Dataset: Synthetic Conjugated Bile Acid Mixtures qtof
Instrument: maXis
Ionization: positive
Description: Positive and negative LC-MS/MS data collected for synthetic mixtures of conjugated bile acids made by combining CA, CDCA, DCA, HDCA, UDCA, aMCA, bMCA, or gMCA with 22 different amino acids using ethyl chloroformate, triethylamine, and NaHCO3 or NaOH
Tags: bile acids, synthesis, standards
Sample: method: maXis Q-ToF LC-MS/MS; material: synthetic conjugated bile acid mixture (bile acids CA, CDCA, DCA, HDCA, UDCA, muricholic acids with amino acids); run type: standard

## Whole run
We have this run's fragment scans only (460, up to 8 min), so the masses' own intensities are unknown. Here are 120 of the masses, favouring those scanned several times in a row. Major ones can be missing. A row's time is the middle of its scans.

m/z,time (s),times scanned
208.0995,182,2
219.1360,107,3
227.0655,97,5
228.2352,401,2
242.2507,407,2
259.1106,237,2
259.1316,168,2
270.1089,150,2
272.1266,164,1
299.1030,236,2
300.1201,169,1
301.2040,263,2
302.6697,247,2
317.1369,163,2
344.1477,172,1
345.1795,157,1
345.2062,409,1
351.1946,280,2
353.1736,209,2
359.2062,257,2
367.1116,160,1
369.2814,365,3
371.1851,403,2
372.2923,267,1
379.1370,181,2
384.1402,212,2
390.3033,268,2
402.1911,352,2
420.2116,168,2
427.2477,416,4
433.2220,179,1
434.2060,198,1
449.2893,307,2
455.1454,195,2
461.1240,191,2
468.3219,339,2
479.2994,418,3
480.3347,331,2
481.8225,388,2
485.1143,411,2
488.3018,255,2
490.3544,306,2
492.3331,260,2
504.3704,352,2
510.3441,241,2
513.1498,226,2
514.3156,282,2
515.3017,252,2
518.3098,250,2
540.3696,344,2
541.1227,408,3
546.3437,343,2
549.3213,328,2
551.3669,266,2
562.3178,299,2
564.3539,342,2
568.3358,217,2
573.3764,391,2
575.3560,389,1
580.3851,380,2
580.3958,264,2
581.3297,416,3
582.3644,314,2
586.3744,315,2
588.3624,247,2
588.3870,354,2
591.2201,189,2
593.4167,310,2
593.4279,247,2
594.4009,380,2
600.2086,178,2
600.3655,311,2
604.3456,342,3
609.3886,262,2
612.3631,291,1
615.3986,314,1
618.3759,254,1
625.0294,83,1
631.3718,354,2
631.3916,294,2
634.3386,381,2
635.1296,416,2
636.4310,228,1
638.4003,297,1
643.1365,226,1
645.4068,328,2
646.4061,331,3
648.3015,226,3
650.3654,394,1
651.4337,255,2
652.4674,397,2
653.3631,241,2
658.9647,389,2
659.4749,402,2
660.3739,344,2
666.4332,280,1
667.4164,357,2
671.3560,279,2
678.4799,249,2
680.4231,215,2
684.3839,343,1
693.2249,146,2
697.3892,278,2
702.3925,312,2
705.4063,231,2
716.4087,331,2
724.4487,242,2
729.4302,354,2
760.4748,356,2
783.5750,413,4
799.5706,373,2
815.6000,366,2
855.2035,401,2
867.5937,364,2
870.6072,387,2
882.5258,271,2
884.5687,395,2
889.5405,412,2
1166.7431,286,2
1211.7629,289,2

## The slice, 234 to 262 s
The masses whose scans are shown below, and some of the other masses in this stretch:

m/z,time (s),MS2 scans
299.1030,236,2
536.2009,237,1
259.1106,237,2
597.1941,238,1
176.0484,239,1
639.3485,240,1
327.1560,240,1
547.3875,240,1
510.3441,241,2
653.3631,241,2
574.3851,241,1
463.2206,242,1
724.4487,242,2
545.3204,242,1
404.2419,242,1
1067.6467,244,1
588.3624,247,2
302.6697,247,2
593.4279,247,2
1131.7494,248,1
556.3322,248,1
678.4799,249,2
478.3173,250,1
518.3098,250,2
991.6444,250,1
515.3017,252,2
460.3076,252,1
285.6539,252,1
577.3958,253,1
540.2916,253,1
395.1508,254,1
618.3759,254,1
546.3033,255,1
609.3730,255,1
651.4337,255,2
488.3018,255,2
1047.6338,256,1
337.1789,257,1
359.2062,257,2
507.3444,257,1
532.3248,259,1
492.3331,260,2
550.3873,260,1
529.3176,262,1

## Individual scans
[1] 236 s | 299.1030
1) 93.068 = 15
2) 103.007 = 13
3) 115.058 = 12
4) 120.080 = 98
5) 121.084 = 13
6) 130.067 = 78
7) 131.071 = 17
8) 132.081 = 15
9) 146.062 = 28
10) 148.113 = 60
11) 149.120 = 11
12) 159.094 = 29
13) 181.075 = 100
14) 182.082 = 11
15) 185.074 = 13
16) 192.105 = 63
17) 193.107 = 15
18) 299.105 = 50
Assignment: Fragments with one fitting formula: 148.113 C10H14N+. No formula scored well. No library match.

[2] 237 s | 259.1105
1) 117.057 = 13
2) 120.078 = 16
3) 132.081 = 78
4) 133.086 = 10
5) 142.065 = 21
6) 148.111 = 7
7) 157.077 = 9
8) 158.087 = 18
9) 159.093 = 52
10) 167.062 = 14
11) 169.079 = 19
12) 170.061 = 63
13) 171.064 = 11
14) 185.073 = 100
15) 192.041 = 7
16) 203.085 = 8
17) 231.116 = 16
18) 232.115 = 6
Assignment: Precursor loses CO to 231.116. Tentative formulas, best first: C14H15N2O3+, score 0.09. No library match.

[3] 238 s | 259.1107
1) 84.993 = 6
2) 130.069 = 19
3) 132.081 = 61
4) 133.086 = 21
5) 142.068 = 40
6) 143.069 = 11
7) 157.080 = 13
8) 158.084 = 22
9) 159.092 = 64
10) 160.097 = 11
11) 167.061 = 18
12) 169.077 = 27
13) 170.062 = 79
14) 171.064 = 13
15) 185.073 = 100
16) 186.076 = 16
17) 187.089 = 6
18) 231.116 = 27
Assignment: Precursor loses CO to 231.116, C5H7NO3 to 130.069. No formula scored well. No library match.

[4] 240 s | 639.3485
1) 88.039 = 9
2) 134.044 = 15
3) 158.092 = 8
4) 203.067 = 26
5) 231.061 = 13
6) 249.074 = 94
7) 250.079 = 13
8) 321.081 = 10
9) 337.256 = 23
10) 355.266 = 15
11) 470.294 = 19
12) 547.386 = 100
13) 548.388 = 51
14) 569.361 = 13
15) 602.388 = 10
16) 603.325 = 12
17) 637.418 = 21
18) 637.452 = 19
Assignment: Precursor loses 2 H2O to 603.325. Fragments with one fitting formula: 88.039 C3H6NO2+. No formula scored well. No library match.

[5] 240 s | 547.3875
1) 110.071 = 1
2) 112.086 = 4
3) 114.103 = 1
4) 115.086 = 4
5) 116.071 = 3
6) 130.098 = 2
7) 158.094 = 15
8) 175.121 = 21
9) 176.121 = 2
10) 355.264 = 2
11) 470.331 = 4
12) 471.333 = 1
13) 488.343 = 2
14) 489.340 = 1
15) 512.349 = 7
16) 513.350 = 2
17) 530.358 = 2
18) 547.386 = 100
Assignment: The ion is C30H51N4O5+. Likely class: Steroids and steroid derivatives.
Fragment ions:
- 110.071 = C5H8N3+
- 112.086 = C5H10N3+
- 114.103 = C5H12N3+
- 115.086 = C5H11N2O+
- 116.071 = C5H10NO2+
- 130.098 = C5H12N3O+
- 158.094 = C6H12N3O2+
- 470.331 = C29H44NO4+
- 488.343 = C29H46NO5+
- 489.340 = C28H45N2O5+
- 512.349 = C30H46N3O4+
- 530.358 = C30H48N3O5+

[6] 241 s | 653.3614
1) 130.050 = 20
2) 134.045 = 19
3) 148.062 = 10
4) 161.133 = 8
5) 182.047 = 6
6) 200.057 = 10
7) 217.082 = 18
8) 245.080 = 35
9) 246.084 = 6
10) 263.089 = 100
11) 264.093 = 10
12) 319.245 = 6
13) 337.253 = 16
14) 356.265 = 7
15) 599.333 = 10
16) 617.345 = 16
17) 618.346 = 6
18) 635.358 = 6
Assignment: Precursor loses 2 H2O to 617.345, 3 H2O to 599.333. No formula scored well. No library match. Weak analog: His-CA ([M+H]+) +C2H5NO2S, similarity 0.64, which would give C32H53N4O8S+.

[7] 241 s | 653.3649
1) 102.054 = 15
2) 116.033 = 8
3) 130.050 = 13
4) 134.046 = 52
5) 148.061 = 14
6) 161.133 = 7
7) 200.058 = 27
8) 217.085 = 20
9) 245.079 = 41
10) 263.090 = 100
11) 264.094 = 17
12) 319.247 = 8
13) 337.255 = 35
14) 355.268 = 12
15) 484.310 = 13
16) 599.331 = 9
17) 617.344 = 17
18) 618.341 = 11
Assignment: Precursor loses 2 H2O to 617.344. Tentative formulas, best first: C33H53N2O11+, score 0.66. If C33H53N2O11+: fragments: 617.344 C33H49N2O9+, 599.331 C33H47N2O8+, 355.268 C24H35O2+, 337.255 C24H33O+, 319.247 C17H35O5+, 245.079 C9H13N2O6+, 200.058 C8H10NO5+, 161.133 C12H17+, 148.061 C5H10NO4+, 134.046 C4H8NO4+, 130.050 C5H8NO3+, 102.054 C4H8NO2+. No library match. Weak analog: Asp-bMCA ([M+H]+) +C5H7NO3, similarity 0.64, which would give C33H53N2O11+.

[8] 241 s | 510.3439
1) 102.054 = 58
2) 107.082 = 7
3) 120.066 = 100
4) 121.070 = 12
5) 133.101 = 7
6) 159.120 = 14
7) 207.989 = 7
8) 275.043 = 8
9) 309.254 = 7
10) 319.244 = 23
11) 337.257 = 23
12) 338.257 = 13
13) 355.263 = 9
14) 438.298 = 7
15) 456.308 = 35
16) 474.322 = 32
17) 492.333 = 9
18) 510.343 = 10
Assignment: Likely formula C28H47NO7 ([M+H]+, ion C28H48NO7+). Likely class: Steroids and steroid derivatives.
Fragment ions:
- 102.054 = C4H8NO2+
- 120.066 = C4H10NO3+
- 133.101 = C10H13+
- 337.257 = C17H37O6+
- 338.257 = C16H36NO6+
- 474.322 = C28H44NO5+
- 492.333 = C28H46NO6+
- 510.343 = C28H48NO7+ precursor
Ranked candidates for C28H47NO7 [M+H]+:
- Thr-bMCA, CC(O)C(NC(=O)CCC(C)C1CCC2C3C(O)C(O)C4CC(O)CCC4(C)C3CCC12C)C(=O)O (in silico): 0.04
- Thr-CA, CC(O)C(NC(=O)CCC(C)C1CCC2C3C(O)CC4CC(O)CCC4(C)C3CC(O)C12C)C(=O)O: 0.03
- CC(CCC(=O)NC(CCO)C(=O)O)C1CCC2C3C(O)C(O)C4CC(O)CCC4(C)C3CCC12C (in silico): 0.03
- something else: 0.90

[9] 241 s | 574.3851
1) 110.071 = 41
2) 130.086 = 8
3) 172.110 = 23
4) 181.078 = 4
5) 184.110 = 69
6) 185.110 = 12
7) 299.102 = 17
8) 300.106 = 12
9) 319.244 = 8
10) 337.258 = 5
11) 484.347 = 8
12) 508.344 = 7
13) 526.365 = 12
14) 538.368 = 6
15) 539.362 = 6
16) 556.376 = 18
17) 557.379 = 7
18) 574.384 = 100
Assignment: Likely formula C32H51N3O6 ([M+H]+, ion C32H52N3O6+). Likely class: Steroids and steroid derivatives.
Fragment ions:
- 110.071 = C5H8N3+
- 130.086 = C6H12NO2+
- 172.110 = C7H14N3O2+
- 181.078 = C12H9N2+
- 184.110 = C8H14N3O2+
- 185.110 = C12H13N2+
- 299.102 = C16H15N2O4+
- 300.106 = C20H14NO2+
- 319.244 = C24H31+
- 484.347 = C30H46NO4+
- 526.365 = C31H48N3O4+
- 538.368 = C32H48N3O4+
- 556.376 = C32H50N3O5+
- 574.384 = C32H52N3O6+ precursor

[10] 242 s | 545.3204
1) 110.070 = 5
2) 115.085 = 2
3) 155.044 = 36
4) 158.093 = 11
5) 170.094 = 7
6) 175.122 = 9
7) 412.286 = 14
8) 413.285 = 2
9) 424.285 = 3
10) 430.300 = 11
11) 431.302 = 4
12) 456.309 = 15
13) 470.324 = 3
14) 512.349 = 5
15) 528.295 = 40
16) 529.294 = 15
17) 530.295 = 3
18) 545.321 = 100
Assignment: The ion is C28H46N2NaO7+. Likely class: Steroids and steroid derivatives.
Fragment ions:
- 170.094 = C10H13NNa+
- 175.122 = C9H16N2Na+
- 413.285 = C25H37N2O3+
- 470.324 = C27H45NNaO4+
- 528.295 = C28H43NNaO7+
- 529.294 = C27H42N2NaO7+
- 545.321 = C28H46N2NaO7+ precursor

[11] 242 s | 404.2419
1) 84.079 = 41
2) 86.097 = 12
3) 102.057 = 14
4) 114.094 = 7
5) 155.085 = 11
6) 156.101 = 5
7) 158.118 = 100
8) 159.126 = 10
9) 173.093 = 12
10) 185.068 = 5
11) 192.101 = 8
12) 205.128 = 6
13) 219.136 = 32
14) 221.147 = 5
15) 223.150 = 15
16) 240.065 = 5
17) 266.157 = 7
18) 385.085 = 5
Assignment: Fragments with one fitting formula: 102.057 C4H8NO2+, 86.097 C5H12N+. No formula scored well. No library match.

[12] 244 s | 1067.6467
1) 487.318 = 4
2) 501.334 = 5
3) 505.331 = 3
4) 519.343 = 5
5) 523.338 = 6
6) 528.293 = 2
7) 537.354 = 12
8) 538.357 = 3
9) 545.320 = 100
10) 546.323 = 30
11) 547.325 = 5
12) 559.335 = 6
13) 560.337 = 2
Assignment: Tentative composition C56H92N4NaO14+. Much of the strong signal is not assigned to this ion.

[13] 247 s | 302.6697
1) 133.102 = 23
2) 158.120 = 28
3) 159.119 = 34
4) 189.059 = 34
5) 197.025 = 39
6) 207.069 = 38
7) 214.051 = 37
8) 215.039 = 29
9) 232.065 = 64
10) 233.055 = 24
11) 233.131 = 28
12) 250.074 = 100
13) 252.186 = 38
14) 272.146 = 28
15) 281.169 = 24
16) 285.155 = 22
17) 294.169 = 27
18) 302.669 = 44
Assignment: No formula scored well. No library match.

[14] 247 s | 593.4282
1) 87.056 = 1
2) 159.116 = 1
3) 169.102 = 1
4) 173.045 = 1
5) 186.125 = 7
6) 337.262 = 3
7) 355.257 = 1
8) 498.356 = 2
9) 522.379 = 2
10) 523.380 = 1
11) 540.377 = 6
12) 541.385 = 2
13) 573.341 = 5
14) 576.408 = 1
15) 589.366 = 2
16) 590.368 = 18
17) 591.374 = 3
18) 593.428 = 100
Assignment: Tentative composition C32H57N4O6+. This scan alone may not settle the call.

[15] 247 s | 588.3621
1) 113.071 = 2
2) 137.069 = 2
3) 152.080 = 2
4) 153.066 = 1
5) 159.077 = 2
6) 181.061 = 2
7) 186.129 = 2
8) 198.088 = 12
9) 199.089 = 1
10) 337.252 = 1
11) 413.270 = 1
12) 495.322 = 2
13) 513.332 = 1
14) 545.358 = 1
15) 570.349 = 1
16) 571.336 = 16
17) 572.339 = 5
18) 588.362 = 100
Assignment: The ion is C30H51N3NaO7+. Likely class: Steroids and steroid derivatives.
Fragment ions:
- 113.071 = C5H9N2O+
- 137.069 = C5H10N2NaO+
- 152.080 = C5H11N3NaO+
- 153.066 = C7H9N2O2+
- 186.129 = C13H16N+
- 513.332 = C28H46N2NaO5+
- 545.358 = C29H50N2NaO6+
- 570.349 = C30H49N3NaO6+
- 571.336 = C30H48N2NaO7+
- 588.362 = C30H51N3NaO7+ precursor

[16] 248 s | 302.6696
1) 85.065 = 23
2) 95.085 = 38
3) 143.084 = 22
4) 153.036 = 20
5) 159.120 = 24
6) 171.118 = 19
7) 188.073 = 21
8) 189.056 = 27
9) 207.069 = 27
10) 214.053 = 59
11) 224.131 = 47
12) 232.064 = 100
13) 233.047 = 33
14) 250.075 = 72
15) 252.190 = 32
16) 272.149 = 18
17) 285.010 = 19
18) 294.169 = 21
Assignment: No formula scored well. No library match.

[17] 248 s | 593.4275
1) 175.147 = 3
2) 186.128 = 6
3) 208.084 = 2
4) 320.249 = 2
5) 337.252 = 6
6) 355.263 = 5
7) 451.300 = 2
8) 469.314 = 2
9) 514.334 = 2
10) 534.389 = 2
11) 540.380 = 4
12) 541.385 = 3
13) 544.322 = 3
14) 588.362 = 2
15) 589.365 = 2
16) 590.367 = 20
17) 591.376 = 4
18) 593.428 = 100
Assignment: Tentative composition C32H57N4O6+. This scan alone may not settle the call.
Fragment ions:
- 175.147 = C8H19N2O2+
- 186.128 = C13H16N+
- 208.084 = C7H14NO6+
- 337.252 = C19H33N2O3+
- 534.389 = C30H52N3O5+
- 540.380 = C32H50N3O4+
- 593.428 = C32H57N4O6+ precursor

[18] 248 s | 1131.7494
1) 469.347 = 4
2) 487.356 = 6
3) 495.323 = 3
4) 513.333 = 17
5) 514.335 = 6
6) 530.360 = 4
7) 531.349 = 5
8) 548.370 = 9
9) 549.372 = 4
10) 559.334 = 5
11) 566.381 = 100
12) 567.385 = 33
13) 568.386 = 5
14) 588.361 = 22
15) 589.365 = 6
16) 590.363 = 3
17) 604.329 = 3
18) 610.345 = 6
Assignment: The ion is C60H103N6O14+. Much of the strong signal is not assigned to this ion.

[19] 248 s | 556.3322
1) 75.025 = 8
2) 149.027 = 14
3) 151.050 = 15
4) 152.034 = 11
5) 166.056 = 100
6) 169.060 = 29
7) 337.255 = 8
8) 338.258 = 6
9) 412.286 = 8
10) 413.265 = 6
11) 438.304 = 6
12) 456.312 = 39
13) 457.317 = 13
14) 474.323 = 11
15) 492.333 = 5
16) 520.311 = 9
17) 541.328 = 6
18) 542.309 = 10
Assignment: Likely formula C29H49NO7S ([M+H]+, ion C29H50NO7S+). Likely class: Steroids and steroid derivatives. This scan alone may not settle the call.
Fragment ions:
- 149.027 = C5H9O3S+
- 152.034 = C7H6NO3+
- 166.056 = C5H12NO3S+
- 337.255 = C21H37OS+
- 338.258 = C16H36NO6+
- 520.311 = C29H46NO5S+
Ranked candidates for C29H49NO7S [M+H]+:
- CC(CCC(=O)NC(CCS(C)=O)C(=O)O)C1CCC2C3C(O)C(O)C4CC(O)CCC4(C)C3CCC12C (in silico): 0.14
- something else: 0.86

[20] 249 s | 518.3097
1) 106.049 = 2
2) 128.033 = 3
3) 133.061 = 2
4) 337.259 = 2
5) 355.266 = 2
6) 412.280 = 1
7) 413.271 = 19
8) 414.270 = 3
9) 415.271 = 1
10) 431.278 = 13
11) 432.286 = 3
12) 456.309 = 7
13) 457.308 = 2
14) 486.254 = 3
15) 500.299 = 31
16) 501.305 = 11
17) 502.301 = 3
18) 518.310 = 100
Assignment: Likely formula C27H45NO7 ([M+Na]+, ion C27H45NNaO7+). Likely class: Steroids and steroid derivatives.
Fragment ions:
- 106.049 = C3H8NO3+
- 128.033 = C3H7NNaO3+
- 133.061 = C7H10NaO+
- 337.259 = C17H37O6+
- 414.270 = C25H36NO4+
- 456.309 = C26H43NNaO4+
- 500.299 = C27H43NNaO6+
- 518.310 = C27H45NNaO7+ precursor

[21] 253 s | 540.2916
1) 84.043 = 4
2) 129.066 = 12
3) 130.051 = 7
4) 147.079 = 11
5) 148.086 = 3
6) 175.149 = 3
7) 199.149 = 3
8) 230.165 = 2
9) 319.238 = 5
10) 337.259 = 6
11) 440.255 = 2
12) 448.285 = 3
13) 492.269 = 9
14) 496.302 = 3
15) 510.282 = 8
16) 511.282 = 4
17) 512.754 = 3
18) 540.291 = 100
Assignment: Appears at about the same time as scan 20, and together they fit one molecule, C27H45NO7, as [M+Na]+ there and [M+2Na-H]+ here. Going by this scan only: Precursor loses CH2O to 510.282, CO2 to 496.302. No formula scored well. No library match.

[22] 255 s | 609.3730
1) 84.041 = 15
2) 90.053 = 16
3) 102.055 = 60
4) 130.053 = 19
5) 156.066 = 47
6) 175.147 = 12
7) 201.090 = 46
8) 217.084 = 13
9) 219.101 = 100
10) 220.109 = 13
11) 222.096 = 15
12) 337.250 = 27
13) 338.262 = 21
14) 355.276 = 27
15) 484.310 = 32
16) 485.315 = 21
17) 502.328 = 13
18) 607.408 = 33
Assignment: Tentative composition C32H53N2O9+.
Fragment ions:
- 102.055 = C4H8NO2+
- 156.066 = C7H10NO3+
- 201.090 = C8H13N2O4+
- 217.084 = C8H13N2O5+
- 337.250 = C19H33N2O3+
- 355.276 = C23H35N2O+
- 484.310 = C29H42NO5+
- 485.315 = C26H45O8+

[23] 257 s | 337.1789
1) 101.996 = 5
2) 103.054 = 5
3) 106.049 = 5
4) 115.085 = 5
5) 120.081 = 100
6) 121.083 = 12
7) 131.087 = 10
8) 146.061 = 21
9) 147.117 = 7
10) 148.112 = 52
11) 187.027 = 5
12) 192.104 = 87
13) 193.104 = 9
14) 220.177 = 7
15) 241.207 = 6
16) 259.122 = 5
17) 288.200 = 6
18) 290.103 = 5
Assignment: Fragments with one fitting formula: 131.087 C10H11+. Tentative formulas, best first: C14H29N2O5S+, score 0.11. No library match.

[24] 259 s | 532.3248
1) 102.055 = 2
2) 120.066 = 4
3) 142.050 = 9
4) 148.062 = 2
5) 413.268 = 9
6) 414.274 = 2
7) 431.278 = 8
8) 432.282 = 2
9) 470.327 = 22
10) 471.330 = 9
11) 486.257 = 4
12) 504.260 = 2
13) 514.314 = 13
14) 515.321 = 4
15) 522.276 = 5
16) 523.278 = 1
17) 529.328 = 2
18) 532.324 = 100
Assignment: Likely Thr-CA, CC(O)C(NC(=O)CCC(C)C1CCC2C3C(O)CC4CC(O)CCC4(C)C3CC(O)C12C)C(=O)O or a close isomer (C28H47NO7, [M+Na]+). Likely class: Steroids and steroid derivatives.
Fragment ions:
- 102.055 = C4H8NO2+
- 120.066 = C4H10NO3+
- 148.062 = C5H10NO4+
- 470.327 = C27H45NNaO4+
- 514.314 = C28H45NNaO6+
- 532.324 = C28H47NNaO7+ precursor

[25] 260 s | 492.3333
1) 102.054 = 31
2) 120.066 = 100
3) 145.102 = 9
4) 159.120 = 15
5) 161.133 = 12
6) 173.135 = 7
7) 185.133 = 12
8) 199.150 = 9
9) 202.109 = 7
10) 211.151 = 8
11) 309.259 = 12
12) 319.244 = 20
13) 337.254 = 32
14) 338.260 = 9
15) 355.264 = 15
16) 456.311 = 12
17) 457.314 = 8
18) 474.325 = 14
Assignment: Elutes with scan 24, and together they fit one molecule, C28H47NO7, as [M+Na]+ there and [M+H-H2O]+ here. So this ion is probably C28H46NO6+.
Fragment ions:
- 102.054 = C4H8NO2+
- 120.066 = C4H10NO3+
- 145.102 = C11H13+
- 161.133 = C12H17+
- 173.135 = C13H17+
- 185.133 = C14H17+
- 199.150 = C15H19+
- 202.109 = C9H16NO4+
- 211.151 = C16H19+
- 309.259 = C23H33+
- 355.264 = C24H35O2+
- 456.311 = C28H42NO4+
- 474.325 = C28H44NO5+

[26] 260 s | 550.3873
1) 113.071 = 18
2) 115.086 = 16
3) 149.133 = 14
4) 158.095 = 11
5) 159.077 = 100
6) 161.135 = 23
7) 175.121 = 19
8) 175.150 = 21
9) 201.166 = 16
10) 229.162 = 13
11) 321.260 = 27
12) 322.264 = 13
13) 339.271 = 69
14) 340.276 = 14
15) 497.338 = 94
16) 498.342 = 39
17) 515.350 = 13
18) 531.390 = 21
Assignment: Likely Citrulline-DCA, CC(CCC(=O)NC(CCCNC(N)=O)C(=O)O)C1CCC2C3CCC4CC(O)CCC4(C)C3CC(O)C12C or a close isomer (C30H51N3O6, [M+H]+). Likely class: Steroids and steroid derivatives.
Fragment ions:
- 113.071 = C5H9N2O+
- 115.086 = C5H11N2O+
- 149.133 = C11H17+
- 159.077 = C6H11N2O3+
- 175.150 = C13H19+
- 201.166 = C15H21+
- 229.162 = C16H21O+
- 339.271 = C24H35O+
- 497.338 = C30H45N2O4+
- 515.350 = C30H47N2O5+
Ranked candidates for C30H51N3O6 [M+H]+:
- Citrulline-DCA, CC(CCC(=O)NC(CCCNC(N)=O)C(=O)O)C1CCC2C3CCC4CC(O)CCC4(C)C3CC(O)C12C: 0.11
- Citrulline-UDCA, CC(CCC(=O)NC(CCCNC(N)=O)C(=O)O)C1CCC2C3C(O)CC4CC(O)CCC4(C)C3CCC12C: 0.04
- something else: 0.85

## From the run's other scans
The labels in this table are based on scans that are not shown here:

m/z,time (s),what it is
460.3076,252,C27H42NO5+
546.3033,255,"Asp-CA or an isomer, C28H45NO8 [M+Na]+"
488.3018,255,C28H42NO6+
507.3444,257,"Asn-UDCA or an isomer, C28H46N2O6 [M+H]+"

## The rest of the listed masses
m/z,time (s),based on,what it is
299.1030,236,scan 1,unknown
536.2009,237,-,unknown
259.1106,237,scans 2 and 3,unknown
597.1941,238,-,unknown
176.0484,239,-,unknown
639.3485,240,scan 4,unknown
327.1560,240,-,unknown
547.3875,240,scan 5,C30H51N4O5+
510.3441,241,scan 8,probably C28H47NO7 [M+H]+
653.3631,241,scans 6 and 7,unknown
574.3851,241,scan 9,probably C32H51N3O6 [M+H]+
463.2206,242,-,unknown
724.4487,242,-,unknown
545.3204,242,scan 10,C28H46N2NaO7+
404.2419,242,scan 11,unknown
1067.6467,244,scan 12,tentatively C56H92N4NaO14+ (the spectrum may be mixed)
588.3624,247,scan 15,C30H51N3NaO7+
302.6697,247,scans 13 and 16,unknown
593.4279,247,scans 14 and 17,tentatively C32H57N4O6+
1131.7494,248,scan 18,probably C60H103N6O14+ (the spectrum may be mixed)
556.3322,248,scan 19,probably C29H49NO7S [M+H]+
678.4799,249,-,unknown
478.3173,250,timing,probably [M+H-H2O]+ of the molecule that gives 518.3098 (C27H45NO7)
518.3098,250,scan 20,probably C27H45NO7 [M+Na]+
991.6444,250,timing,probably [2M+H]+ of the molecule that gives 518.3098 (C27H45NO7)
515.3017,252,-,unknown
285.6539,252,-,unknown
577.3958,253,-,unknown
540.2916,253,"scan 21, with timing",probably [M+2Na-H]+ of the molecule that gives 518.3098 (C27H45NO7)
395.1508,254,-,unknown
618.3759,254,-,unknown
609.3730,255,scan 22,tentatively C32H53N2O9+
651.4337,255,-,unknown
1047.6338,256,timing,probably [2M+H]+ of the molecule that gives 546.3033 (Asp-CA or an isomer)
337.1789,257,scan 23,unknown
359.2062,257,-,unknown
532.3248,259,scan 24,"likely Thr-CA or an isomer, C28H47NO7 [M+Na]+"
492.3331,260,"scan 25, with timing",probably [M+H-H2O]+ of the molecule that gives 532.3248 (likely Thr-CA or an isomer)
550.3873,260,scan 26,"likely Citrulline-DCA or an isomer, C30H51N3O6 [M+H]+"
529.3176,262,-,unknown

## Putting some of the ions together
- At 250 s, 4 masses probably come from one molecule, C27H45NO7: 518.3098 [M+Na]+, 478.3173 [M+H-H2O]+, 540.2916 [M+2Na-H]+ and 991.6444 [2M+H]+.
- At 255 s, 2 masses probably come from one molecule, Asp-CA or an isomer (C28H45NO8): 546.3033 [M+Na]+ and 1047.6338 [2M+H]+.
- At 259 s, 2 masses probably come from one molecule, likely Thr-CA or an isomer (C28H47NO7): 532.3248 [M+Na]+ and 492.3331 [M+H-H2O]+.